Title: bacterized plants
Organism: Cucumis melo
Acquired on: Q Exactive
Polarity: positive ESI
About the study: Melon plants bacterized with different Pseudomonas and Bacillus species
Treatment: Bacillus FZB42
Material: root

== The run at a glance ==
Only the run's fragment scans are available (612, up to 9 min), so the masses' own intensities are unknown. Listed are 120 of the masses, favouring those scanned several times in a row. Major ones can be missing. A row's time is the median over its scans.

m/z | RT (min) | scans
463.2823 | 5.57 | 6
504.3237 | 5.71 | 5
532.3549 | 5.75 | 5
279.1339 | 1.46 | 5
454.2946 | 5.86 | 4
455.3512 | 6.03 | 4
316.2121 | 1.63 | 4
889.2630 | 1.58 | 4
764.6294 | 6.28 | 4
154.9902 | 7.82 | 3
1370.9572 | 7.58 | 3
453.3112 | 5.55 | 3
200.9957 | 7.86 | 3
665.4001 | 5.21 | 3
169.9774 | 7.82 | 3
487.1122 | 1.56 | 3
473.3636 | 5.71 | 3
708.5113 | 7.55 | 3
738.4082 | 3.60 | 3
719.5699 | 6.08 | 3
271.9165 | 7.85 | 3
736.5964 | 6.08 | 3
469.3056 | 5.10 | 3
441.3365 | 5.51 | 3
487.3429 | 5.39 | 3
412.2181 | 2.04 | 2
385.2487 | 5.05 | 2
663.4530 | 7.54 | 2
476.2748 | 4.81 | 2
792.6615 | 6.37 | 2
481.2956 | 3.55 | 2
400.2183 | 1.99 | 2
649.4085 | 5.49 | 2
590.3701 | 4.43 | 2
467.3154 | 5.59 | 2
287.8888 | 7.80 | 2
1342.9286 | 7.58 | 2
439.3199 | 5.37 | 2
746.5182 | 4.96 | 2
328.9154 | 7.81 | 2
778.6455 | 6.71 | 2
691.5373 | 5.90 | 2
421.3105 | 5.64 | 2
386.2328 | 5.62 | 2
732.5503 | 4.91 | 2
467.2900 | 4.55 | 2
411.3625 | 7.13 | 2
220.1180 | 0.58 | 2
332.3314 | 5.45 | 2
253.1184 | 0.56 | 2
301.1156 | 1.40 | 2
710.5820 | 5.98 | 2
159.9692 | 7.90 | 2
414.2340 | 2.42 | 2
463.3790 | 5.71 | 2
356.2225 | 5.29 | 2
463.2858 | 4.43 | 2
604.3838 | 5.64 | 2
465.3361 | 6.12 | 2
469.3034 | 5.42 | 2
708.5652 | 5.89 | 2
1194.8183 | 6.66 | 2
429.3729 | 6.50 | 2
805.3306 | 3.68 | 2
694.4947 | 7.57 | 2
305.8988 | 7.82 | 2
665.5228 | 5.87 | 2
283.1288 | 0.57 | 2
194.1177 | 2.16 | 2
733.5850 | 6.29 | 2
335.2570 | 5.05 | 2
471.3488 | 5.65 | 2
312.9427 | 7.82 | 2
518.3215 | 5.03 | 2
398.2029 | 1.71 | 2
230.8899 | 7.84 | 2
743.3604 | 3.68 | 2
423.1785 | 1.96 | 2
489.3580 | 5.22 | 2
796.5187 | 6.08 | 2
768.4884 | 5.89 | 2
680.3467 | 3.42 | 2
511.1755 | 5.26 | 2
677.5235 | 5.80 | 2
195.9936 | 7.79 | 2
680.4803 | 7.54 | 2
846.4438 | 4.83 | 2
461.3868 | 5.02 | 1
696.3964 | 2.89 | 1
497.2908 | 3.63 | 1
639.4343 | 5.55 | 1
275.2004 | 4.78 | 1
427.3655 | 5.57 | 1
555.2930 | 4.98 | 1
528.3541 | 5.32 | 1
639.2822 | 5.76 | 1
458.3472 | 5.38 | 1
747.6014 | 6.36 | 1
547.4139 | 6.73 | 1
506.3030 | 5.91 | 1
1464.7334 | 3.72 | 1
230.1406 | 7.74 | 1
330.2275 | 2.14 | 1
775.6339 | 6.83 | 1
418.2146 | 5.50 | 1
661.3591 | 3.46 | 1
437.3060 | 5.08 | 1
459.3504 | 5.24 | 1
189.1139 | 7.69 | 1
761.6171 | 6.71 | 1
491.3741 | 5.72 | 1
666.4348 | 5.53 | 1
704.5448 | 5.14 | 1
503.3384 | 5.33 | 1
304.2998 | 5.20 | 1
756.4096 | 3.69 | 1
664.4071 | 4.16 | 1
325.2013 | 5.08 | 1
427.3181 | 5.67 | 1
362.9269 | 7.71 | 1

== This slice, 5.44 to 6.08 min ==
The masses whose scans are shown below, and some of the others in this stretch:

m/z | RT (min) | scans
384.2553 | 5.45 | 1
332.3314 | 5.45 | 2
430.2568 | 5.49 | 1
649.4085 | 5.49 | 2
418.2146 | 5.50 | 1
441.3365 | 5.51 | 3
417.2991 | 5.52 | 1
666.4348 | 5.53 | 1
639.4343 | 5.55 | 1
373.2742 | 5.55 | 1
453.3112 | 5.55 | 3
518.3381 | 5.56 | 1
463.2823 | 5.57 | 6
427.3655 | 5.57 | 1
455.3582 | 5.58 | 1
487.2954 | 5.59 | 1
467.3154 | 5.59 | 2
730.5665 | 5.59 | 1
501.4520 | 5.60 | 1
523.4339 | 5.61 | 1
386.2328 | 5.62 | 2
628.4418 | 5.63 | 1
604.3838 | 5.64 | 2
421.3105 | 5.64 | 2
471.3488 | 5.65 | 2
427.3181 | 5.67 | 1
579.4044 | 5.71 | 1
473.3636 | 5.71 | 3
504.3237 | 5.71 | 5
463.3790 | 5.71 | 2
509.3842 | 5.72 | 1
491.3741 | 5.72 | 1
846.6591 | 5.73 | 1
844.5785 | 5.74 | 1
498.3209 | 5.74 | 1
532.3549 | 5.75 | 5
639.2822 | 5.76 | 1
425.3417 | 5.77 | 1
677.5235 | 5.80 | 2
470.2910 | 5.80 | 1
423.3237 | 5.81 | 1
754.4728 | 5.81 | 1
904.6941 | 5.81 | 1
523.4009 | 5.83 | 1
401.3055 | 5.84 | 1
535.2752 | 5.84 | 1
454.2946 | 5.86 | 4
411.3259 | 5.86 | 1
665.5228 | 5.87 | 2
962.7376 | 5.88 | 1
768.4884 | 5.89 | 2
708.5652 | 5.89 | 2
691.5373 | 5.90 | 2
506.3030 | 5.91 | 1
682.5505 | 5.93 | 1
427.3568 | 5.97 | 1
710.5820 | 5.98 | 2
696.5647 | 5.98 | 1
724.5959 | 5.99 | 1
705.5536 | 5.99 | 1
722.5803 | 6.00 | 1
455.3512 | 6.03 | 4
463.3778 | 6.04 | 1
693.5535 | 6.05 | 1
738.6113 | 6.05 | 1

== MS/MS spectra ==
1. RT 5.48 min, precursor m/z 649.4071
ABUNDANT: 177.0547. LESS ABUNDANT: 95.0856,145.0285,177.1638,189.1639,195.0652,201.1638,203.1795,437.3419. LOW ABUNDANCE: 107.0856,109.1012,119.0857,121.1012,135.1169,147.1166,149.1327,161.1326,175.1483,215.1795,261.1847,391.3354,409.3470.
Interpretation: Fragment formulas: 203.1795 C15H23+, 201.1638 C15H21+, 195.0652 C10H11O4+, 189.1639 C14H21+, 177.0547 C10H9O3+, 145.0285 C9H5O2+. [M+H]+ of C40H56O7; a weak lead is Eucalyptolic acid, COc1cc(C=CC(=O)OC2C(O)CC3(C)C(CCC4(C)C3CC=C3C5CC(C)(C)CCC5(C(=O)O)CCC34C)C2(C)C)ccc1O or something close to it. Class: Prenol lipids.

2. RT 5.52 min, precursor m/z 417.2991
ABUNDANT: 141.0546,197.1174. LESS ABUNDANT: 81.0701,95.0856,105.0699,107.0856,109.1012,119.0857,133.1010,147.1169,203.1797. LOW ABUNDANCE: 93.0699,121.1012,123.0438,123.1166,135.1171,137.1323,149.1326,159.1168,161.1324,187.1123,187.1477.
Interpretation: Fragment formulas: 203.1797 C15H23+, 197.1174 C11H17O3+, 141.0546 C7H9O3+. Ion formula C26H41O4+; adduct and structure open.

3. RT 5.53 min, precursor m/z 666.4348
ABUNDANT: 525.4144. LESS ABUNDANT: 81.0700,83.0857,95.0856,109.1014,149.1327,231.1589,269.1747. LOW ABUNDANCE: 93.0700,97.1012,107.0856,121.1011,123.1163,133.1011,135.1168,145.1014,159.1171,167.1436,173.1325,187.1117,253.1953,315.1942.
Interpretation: Assigned product ions: 525.4144 C31H57O6+, 231.1589 C12H23O4+, 149.1327 C11H17+, 95.0856 C7H11+. Ion formula C33H65NO10P+; adduct and structure open. Class: Glycerophospholipids.

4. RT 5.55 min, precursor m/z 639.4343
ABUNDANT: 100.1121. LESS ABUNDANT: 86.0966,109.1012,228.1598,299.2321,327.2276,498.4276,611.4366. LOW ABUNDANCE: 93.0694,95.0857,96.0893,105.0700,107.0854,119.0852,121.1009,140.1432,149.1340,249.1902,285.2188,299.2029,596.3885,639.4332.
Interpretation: Assigned ions: 611.4366 C32H59N4O7+, 498.4276 C28H56N3O4+, 327.2276 C17H31N2O4+, 100.1121 C6H14N+. Ion C33H59N4O8+, likely [M+H]+ of C33H58N4O8; structure open. Class: Peptidomimetics.

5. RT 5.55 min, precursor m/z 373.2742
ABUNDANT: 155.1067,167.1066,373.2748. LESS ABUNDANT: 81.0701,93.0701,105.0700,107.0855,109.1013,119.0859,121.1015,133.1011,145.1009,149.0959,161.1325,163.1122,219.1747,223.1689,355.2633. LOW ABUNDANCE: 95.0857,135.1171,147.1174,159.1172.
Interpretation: Assigned product ions: 167.1066 C10H15O2+, 155.1067 C9H15O2+, 121.1015 C9H13+, 93.0701 C7H9+. Ion formula C24H37O3+; adduct and structure open.

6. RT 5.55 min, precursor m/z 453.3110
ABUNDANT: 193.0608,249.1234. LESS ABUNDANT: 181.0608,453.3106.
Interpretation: Assigned product ions: 249.1234 C13H17N2O3+, 193.0608 C9H9N2O3+, 181.0608 C8H9N2O3+. Best ion formula, uncertain: C28H41N2O3+.

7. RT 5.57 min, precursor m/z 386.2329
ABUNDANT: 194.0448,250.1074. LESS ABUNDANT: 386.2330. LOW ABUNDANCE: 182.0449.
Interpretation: Assigned ions: 250.1074 C13H16NO4+, 194.0448 C9H8NO4+, 182.0449 C8H8NO4+. Ion C23H32NO4+, likely [M+H]+ of C23H31NO4; structure open.

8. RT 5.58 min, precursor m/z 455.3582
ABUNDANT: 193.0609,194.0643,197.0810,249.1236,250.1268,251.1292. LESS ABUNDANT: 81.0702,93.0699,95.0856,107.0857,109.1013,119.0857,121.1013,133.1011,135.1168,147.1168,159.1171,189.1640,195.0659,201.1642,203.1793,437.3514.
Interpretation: Low-mass fragments fit 133.1011 C10H13+, 119.0857 C9H11+, 109.1013 C8H13+, 107.0857 C8H11+, 95.0856 C7H11+.

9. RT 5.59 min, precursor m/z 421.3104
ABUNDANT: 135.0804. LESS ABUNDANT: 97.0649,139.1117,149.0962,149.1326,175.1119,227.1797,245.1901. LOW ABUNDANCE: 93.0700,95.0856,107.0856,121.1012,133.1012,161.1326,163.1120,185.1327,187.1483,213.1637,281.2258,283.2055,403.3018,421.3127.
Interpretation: Fragments: 245.1901 C17H25O+, 227.1797 C17H23+, 149.1326 C11H17+, 135.0804 C9H11O+. Best ion formula, uncertain: C29H41O2+.

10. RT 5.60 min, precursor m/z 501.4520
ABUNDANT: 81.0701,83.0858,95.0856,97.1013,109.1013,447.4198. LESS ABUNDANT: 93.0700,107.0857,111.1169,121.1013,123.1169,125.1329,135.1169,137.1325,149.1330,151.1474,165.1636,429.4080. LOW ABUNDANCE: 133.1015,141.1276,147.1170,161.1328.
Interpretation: Fragment formulas: 447.4198 C30H55O2+, 109.1013 C8H13+, 97.1013 C7H13+, 95.0856 C7H11+, 83.0858 C6H11+, 81.0701 C6H9+. Ion C30H61O5+, likely [M+H]+ of C30H60O5; structure open.
Structure candidates for C30H60O5 [M+H]+, most likely first: 15,28,30-trihydroxytriacontanoic acid, O=C(O)CCCCCCCCCCCCCC(O)CCCCCCCCCCCCC(O)CCO: 0.06; 2-[2,2,3,3-tetrakis(2-hydroxyethyl)cycloicosyl]ethanol, OCCC1CCCCCCCCCCCCCCCCCC(CCO)(CCO)C1(CCO)CCO: 0.04; none of these: 0.90

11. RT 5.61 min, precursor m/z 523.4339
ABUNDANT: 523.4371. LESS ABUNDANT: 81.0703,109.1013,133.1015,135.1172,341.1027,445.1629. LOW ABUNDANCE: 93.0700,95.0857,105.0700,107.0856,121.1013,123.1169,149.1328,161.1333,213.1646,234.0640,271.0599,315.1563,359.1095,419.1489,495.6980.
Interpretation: Appears at about the same time as scan 10, and together they fit one molecule, C30H60O5, as [M+H]+ there and [M+Na]+ here. Without that clue: Low-mass fragments fit 135.1172 C10H15+, 133.1015 C10H13+, 109.1013 C8H13+, 95.0857 C7H11+, 81.0703 C6H9+.

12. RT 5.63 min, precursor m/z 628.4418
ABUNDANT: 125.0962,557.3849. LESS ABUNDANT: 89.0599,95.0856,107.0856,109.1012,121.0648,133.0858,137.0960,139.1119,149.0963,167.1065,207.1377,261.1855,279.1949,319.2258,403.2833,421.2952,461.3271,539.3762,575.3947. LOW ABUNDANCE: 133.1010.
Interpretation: Assigned product ions: 557.3849 C34H53O6+, 125.0962 C8H13O+. Ion C34H62NO9+, likely [M+NH4]+ of C34H58O9; structure open.
Structure candidates for C34H58O9 [M+NH4]+, most likely first: CCC(C(=O)C(C)C(O)C(C)C1OC(O)(CC(=O)O)C(C)CC1C)C1OC(C)(C23OC(CC)C(CC)(CC2C)O3)CC1C: 0.07; CCC(=O)C(C)C1OC2(CCC(C)(C3CCC(CC)(C4OC(C5OC(O)(CO)C(C)CC5C)CC4C)O3)O2)CC(O)C1C: 0.06; none of these: 0.87

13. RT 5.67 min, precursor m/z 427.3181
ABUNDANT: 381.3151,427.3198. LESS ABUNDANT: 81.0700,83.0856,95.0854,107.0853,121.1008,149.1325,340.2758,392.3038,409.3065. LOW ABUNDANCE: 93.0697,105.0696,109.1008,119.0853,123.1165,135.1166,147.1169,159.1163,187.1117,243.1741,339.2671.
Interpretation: Fragments: 381.3151 C27H41O+, 149.1325 C11H17+, 95.0854 C7H11+, 83.0856 C6H11+. Ion C28H43O3+, likely [M+H]+ of C28H42O3; structure open.
Structure candidates for C28H42O3 [M+H]+, most likely first: CC1(C)CCCC2(C)C1CCC1(C)C3CCC4(C)CCC(C(=O)O)CC4C3=CC(=O)C12: 0.31; none of these: 0.69

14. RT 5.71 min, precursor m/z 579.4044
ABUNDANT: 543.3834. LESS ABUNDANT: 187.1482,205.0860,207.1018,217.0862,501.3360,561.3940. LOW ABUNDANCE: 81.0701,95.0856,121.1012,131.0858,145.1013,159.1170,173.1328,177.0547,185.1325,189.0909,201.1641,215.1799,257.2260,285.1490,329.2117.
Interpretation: Fragments: 543.3834 C37H51O3+, 217.0862 C13H13O3+. Best ion formula, uncertain: C37H55O5+.

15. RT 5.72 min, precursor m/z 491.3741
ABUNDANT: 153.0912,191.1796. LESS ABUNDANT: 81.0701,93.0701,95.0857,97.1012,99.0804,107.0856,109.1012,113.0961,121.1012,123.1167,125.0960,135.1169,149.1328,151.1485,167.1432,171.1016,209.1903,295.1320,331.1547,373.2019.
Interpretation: Assigned ions: 191.1796 C14H23+, 153.0912 C9H13O2+, 121.1012 C9H13+, 107.0856 C8H11+. Ion formula C30H51O5+; adduct and structure open.

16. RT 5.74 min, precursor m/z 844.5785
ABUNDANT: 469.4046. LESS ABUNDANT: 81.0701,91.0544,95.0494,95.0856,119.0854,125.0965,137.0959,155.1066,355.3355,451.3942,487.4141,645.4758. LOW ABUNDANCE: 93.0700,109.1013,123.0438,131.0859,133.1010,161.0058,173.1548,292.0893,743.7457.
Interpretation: Low-mass fragments fit 155.1066 C9H15O2+, 119.0854 C9H11+, 95.0856 C7H11+, 95.0494 C6H7O+, 91.0544 C7H7+.

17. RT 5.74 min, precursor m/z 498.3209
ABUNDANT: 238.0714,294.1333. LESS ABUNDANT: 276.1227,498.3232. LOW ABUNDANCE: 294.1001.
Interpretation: Formula candidates: C30H44NO5+, score 0.73. Assuming C30H44NO5+: assigned product ions: 294.1333 C15H20NO5+, 276.1227 C15H18NO4+, 238.0714 C11H12NO5+.

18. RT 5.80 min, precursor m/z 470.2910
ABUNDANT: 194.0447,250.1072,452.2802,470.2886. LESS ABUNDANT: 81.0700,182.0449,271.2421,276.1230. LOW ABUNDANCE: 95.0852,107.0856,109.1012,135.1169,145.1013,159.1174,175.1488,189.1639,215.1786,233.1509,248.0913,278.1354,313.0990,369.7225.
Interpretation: Assigned product ions: 452.2802 C28H38NO4+, 276.1230 C15H18NO4+, 250.1072 C13H16NO4+, 194.0447 C9H8NO4+. Best ion formula, uncertain: C28H40NO5+.

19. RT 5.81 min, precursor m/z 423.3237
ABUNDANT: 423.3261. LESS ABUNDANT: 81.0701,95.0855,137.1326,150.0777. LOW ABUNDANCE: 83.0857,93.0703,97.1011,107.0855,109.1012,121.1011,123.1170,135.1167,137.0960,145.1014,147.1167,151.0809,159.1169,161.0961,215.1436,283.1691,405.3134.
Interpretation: Fragments: 137.1326 C10H17+, 95.0855 C7H11+, 81.0701 C6H9+. Ion formula C29H43O2+; adduct and structure open.

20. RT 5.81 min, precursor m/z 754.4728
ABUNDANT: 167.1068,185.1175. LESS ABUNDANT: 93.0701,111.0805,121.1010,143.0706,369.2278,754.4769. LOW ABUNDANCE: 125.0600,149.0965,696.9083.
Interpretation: Peaks explained: 185.1175 C10H17O3+, 167.1068 C10H15O2+. Ion C40H68NO12+, likely [M+NH4]+ of C40H64O12; structure open. Class: Macrolides and analogues.

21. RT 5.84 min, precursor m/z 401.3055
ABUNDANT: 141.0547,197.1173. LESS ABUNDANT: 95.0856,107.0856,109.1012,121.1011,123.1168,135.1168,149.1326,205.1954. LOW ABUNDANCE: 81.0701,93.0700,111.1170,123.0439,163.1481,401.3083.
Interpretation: Assigned ions: 197.1173 C11H17O3+, 149.1326 C11H17+, 141.0547 C7H9O3+. Ion formula C26H41O3+; adduct and structure open. Class: Prenol lipids.

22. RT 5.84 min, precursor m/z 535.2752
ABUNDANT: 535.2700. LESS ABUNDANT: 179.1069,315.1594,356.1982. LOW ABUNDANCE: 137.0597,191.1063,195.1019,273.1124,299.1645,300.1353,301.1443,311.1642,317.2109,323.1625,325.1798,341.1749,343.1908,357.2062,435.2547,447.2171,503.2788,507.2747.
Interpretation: No confident match or formula.

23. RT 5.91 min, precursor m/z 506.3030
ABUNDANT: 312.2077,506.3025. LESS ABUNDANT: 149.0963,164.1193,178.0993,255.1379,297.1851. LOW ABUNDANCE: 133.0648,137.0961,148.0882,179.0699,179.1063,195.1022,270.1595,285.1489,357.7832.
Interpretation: Low-mass fragments fit 149.0963 C10H13O+. Formula candidates: C28H45NO5P+, score 0.26.

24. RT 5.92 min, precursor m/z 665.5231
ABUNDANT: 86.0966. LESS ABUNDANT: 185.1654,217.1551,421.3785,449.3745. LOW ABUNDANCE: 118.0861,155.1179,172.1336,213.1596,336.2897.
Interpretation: Assigned product ions: 449.3745 C27H49N2O3+, 421.3785 C26H49N2O2+, 217.1551 C10H21N2O3+, 213.1596 C11H21N2O2+, 185.1654 C10H21N2O+, 86.0966 C5H12N+. Best ion formula, uncertain: C37H69N4O6+.

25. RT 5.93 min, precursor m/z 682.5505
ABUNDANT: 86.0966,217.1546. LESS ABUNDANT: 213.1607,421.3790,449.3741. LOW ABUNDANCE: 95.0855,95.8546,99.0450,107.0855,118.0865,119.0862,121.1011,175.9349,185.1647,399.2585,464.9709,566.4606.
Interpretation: Assigned product ions: 217.1546 C10H21N2O3+, 86.0966 C5H12N+. Ion C37H72N5O6+, likely [M+NH4]+ of C37H68N4O6; structure open.

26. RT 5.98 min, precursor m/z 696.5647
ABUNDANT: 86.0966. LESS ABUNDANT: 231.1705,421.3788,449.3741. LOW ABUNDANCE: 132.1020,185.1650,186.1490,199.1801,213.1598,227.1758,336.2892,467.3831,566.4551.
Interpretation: Peaks explained: 449.3741 C27H49N2O3+, 421.3788 C26H49N2O2+, 231.1705 C11H23N2O3+, 213.1598 C11H21N2O2+, 185.1650 C10H21N2O+, 86.0966 C5H12N+. Ion C38H74N5O6+, likely [M+NH4]+ of C38H70N4O6; structure open.

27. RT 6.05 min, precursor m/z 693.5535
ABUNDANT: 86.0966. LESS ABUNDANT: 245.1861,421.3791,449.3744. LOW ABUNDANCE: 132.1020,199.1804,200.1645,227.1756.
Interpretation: Assigned product ions: 449.3744 C27H49N2O3+, 421.3791 C26H49N2O2+, 245.1861 C12H25N2O3+, 86.0966 C5H12N+. Ion C39H73N4O6+, likely [M+H]+ of C39H72N4O6; structure open. Class: Peptidomimetics.

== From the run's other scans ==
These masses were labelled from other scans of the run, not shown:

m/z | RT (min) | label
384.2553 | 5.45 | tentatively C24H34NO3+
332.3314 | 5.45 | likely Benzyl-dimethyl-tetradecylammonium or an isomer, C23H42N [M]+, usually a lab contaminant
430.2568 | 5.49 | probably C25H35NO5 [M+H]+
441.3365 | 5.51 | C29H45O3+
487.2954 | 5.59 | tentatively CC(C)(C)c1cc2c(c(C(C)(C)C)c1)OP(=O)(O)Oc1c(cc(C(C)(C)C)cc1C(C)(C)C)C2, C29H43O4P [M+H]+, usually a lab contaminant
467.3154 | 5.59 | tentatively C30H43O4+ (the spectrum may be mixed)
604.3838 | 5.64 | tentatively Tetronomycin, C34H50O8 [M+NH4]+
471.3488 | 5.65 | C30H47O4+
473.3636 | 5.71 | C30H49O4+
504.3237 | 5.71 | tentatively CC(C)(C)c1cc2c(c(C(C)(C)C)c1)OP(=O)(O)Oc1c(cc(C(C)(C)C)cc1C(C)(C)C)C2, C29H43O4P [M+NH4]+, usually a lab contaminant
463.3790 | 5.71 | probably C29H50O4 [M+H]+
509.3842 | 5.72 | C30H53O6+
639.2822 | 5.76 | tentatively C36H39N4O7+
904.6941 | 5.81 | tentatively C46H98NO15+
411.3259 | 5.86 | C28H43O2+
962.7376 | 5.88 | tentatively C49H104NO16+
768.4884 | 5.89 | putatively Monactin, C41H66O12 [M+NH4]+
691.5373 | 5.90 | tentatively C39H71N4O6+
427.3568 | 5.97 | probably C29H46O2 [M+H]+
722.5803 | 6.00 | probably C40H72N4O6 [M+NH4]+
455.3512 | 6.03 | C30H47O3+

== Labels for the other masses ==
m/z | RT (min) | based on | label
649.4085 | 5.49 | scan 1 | tentatively Eucalyptolic acid or an isomer, C40H56O7 [M+H]+
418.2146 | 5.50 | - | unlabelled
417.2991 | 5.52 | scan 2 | C26H41O4+
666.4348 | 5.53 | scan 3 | C33H65NO10P+
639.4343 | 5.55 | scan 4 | probably C33H58N4O8 [M+H]+
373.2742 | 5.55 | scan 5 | C24H37O3+
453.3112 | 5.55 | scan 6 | tentatively C28H41N2O3+
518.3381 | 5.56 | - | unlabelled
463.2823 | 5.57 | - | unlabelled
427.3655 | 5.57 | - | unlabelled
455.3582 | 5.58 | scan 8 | unlabelled
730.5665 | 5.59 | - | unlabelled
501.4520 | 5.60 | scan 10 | probably C30H60O5 [M+H]+
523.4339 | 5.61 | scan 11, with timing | probably [M+Na]+ of the molecule that gives 501.4520 (C30H60O5)
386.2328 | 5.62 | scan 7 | probably C23H31NO4 [M+H]+
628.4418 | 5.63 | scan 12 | probably C34H58O9 [M+NH4]+
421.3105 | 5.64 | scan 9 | tentatively C29H41O2+
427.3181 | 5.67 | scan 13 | probably C28H42O3 [M+H]+
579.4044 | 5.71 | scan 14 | tentatively C37H55O5+
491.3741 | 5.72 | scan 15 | C30H51O5+
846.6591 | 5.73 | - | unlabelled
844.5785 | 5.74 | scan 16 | unlabelled
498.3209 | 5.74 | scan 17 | unlabelled
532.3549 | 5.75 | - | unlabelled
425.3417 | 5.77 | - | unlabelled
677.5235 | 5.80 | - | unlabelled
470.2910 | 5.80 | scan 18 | tentatively C28H40NO5+
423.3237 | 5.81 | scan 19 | C29H43O2+
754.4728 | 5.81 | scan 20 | probably C40H64O12 [M+NH4]+
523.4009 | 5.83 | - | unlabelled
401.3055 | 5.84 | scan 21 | C26H41O3+
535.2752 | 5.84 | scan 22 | unlabelled
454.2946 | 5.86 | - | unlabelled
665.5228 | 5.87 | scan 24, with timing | probably [M+H]+ of the molecule that gives 682.5505 (C37H68N4O6)
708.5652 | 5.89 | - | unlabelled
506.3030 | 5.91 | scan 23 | unlabelled
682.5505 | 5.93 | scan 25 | probably C37H68N4O6 [M+NH4]+
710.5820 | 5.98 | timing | probably [M+NH4]+ of the molecule that gives 693.5535 (C39H72N4O6)
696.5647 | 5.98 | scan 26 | probably C38H70N4O6 [M+NH4]+
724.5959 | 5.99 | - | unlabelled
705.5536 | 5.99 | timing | probably [M+H]+ of the molecule that gives 722.5803 (C40H72N4O6)
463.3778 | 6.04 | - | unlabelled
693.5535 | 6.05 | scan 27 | probably C39H72N4O6 [M+H]+
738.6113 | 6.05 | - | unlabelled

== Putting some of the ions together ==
- At 5.60 min, 2 masses probably come from one molecule, C30H60O5: 501.4520 [M+H]+ and 523.4339 [M+Na]+.
- At 5.93 min, 2 masses probably come from one molecule, C37H68N4O6: 682.5505 [M+NH4]+ and 665.5228 [M+H]+.
- At 6.00 min, 2 masses probably come from one molecule, C40H72N4O6: 722.5803 [M+NH4]+ and 705.5536 [M+H]+.
- At 6.05 min, 2 masses probably come from one molecule, C39H72N4O6: 693.5535 [M+H]+ and 710.5820 [M+NH4]+.